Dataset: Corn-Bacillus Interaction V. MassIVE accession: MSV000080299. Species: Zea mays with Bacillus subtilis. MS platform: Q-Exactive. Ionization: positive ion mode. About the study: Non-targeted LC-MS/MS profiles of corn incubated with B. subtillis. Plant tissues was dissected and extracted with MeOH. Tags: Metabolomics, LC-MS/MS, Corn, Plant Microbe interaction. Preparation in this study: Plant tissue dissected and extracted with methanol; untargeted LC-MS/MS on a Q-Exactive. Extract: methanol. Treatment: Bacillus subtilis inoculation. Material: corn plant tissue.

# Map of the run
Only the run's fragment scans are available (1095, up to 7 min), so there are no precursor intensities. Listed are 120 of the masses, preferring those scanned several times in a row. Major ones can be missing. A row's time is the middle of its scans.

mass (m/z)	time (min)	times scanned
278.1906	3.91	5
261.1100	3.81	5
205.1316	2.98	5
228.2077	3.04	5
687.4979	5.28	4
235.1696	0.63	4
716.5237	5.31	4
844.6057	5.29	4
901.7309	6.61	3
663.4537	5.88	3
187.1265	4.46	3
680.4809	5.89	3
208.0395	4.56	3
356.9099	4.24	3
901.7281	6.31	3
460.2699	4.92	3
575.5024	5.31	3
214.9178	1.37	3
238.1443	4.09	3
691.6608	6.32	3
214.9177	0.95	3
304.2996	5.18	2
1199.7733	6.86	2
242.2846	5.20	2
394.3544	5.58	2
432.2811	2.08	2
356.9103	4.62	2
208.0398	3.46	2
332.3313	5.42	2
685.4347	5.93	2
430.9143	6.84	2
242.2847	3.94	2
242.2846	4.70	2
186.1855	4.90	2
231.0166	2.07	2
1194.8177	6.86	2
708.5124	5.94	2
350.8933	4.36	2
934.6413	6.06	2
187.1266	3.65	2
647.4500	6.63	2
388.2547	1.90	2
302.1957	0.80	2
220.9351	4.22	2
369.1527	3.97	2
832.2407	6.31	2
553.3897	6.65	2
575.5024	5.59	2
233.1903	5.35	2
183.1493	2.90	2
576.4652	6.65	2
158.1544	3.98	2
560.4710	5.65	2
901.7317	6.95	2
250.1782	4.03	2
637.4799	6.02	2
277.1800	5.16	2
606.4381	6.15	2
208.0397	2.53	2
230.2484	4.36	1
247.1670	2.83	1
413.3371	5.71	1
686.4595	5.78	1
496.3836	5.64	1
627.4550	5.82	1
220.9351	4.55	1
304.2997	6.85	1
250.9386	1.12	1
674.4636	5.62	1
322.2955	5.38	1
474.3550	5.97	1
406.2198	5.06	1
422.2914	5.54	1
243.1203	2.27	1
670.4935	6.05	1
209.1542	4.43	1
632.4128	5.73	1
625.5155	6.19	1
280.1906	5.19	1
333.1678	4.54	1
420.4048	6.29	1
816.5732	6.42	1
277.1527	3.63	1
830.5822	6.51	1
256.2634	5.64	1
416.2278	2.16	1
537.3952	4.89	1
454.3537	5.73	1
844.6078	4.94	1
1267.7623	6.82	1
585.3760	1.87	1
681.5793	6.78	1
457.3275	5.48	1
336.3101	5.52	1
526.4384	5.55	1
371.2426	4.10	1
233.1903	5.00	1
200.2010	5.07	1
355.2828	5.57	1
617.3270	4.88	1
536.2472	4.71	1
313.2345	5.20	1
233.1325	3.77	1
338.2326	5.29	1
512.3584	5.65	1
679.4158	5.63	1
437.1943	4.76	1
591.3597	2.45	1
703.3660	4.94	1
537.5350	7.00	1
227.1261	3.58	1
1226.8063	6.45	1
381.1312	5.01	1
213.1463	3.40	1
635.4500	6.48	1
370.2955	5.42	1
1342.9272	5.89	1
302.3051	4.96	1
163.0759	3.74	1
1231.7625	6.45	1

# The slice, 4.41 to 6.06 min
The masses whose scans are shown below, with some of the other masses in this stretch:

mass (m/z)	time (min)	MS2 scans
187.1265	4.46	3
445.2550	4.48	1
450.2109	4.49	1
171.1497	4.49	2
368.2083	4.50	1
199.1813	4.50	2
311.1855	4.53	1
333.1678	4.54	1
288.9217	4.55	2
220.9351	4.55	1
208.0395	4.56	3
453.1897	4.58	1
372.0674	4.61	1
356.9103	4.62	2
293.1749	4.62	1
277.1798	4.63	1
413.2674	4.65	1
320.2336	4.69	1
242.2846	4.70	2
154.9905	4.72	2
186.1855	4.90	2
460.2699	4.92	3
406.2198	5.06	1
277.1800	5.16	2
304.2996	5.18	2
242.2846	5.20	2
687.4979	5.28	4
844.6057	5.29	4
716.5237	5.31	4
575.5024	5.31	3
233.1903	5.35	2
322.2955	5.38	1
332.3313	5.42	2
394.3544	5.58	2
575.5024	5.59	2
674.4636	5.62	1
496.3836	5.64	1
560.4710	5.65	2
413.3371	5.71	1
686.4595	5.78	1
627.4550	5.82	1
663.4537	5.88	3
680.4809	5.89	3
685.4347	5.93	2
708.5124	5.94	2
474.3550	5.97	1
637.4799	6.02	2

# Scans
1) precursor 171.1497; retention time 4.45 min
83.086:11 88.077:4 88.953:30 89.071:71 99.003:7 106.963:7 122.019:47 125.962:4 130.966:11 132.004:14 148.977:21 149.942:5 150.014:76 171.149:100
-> Ion formula probably C9H19N2O+. This spectrum alone may not be enough to confirm it. Much of the strong signal is not assigned to this ion.

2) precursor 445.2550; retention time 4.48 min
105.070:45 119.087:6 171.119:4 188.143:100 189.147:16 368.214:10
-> No confident formula. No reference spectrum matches.

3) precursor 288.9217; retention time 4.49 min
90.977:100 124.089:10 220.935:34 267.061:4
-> Likely inorganic or metal-containing ion.

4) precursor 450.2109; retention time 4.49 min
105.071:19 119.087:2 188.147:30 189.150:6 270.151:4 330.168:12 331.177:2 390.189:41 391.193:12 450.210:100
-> Mass differences fit C2H4O2 to 390.189. No confident formula. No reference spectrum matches.

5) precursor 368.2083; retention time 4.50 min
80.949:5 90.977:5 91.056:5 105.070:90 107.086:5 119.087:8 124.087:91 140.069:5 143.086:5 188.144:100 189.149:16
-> Mass differences fit C6H12O6 to 188.144. Ion formula probably C19H30NO6+. This scan alone may not settle the call.

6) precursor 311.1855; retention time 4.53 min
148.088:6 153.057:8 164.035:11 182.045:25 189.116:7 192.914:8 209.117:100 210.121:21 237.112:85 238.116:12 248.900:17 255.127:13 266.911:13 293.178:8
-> Fragments: 237.112 C13H17O4+, 209.117 C12H17O3+. Ion formula probably C17H27O5+.

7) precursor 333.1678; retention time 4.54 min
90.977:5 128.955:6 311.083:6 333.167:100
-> Ion formula probably C17H26NaO5+. This scan alone may not settle the call.

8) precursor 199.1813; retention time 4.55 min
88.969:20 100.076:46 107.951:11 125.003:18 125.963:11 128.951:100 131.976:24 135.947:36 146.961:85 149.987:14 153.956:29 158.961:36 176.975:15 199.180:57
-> Ion formula probably C11H23N2O+. This spectrum alone may not be enough to confirm it. Much of the strong signal is not assigned to this ion.

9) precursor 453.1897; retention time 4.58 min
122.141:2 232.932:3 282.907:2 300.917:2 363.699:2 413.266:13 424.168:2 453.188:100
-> Composition C24H30NaO7+; not identified further. This ion alone may not settle the call.

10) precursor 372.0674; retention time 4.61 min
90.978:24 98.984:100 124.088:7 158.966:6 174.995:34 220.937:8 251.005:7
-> Likely inorganic or metal-containing ion.

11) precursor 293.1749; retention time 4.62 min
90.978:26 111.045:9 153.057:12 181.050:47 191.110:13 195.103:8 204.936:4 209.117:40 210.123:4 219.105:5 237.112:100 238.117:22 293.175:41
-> Mass differences fit C4H8 to 237.112. Ion formula probably C17H25O4+.

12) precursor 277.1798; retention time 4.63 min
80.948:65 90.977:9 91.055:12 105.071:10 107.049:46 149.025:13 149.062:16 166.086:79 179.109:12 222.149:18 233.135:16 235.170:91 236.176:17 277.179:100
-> Mass differences fit C2H2O to 235.170. Composition C17H25O3+; not identified further. This scan alone may not settle the call.

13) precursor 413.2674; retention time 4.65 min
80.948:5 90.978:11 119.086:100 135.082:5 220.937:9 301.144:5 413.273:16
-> Likely formula C24H38O4 ([M+Na]+, ion C24H38NaO4+). Likely class: Benzene and substituted derivatives. This scan alone may not settle the call.

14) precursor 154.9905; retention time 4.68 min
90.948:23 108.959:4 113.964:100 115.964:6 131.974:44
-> Likely inorganic or metal-containing ion.

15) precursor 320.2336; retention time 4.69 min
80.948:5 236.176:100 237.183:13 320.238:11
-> Formula candidates: C18H30N3O2+, score 0.67. If right, neutral C18H29N3O2, [M+H]+. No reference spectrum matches.

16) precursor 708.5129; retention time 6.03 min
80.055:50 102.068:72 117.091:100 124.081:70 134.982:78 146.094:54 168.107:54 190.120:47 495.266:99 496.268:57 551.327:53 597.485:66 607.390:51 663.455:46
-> Mass differences fit C2H7N to 663.455. No confident formula. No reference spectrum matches.

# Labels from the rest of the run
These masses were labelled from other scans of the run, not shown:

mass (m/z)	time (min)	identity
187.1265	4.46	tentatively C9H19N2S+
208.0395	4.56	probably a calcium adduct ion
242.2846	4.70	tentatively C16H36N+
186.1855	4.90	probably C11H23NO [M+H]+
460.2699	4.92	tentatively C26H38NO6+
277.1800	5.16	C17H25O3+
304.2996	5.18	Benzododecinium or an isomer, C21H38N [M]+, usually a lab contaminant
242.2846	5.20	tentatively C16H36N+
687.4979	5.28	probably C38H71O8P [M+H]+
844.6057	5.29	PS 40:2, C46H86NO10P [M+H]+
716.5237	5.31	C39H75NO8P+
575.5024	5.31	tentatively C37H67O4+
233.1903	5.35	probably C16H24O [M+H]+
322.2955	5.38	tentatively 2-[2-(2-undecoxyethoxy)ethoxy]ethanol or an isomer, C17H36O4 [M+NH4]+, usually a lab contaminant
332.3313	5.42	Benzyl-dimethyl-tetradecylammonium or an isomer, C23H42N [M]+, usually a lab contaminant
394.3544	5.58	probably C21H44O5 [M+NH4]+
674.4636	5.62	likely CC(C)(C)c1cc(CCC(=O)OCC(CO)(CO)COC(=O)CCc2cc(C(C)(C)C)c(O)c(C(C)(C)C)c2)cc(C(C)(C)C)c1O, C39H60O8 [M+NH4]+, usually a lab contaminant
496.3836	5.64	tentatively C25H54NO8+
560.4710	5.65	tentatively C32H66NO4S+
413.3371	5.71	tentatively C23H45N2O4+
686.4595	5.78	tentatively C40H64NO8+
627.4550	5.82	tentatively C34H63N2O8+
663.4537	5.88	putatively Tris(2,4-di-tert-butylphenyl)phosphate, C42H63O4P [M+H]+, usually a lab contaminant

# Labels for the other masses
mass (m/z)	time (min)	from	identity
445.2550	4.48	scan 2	not assigned
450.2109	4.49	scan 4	not assigned
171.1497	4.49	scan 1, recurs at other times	tentatively C9H19N2O+ (the spectrum may be mixed) (perhaps background, or a peak's tail)
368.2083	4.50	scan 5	tentatively C19H30NO6+
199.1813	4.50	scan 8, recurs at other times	tentatively C11H23N2O+ (the spectrum may be mixed) (perhaps background, or a peak's tail)
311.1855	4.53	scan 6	tentatively C17H27O5+
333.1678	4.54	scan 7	tentatively C17H26NaO5+
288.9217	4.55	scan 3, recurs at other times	probably an inorganic or metal-containing ion (perhaps background, or a peak's tail)
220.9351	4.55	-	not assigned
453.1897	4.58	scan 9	probably C24H30NaO7+
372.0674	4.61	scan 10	probably an inorganic or metal-containing ion
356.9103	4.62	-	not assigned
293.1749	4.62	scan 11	tentatively C17H25O4+
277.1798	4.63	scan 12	probably C17H25O3+
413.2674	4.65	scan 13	probably C24H38O4 [M+Na]+
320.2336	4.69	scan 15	not assigned
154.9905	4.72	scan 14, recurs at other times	probably an inorganic or metal-containing ion (perhaps background, or a peak's tail)
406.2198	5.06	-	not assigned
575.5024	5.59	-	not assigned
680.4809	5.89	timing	probably [M+NH4]+ of the molecule that gives 663.4537 (putatively Tris(2,4-di-tert-butylphenyl)phosphate), usually a lab contaminant
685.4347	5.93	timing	probably [M+Na]+ of the molecule that gives 663.4537 (putatively Tris(2,4-di-tert-butylphenyl)phosphate), usually a lab contaminant
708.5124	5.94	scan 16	not assigned
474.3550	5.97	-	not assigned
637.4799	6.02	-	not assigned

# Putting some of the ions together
- At 5.88 min, 3 masses probably come from one molecule, putatively Tris(2,4-di-tert-butylphenyl)phosphate (C42H63O4P), usually a lab contaminant: 663.4537 [M+H]+, 685.4347 [M+Na]+ and 680.4809 [M+NH4]+.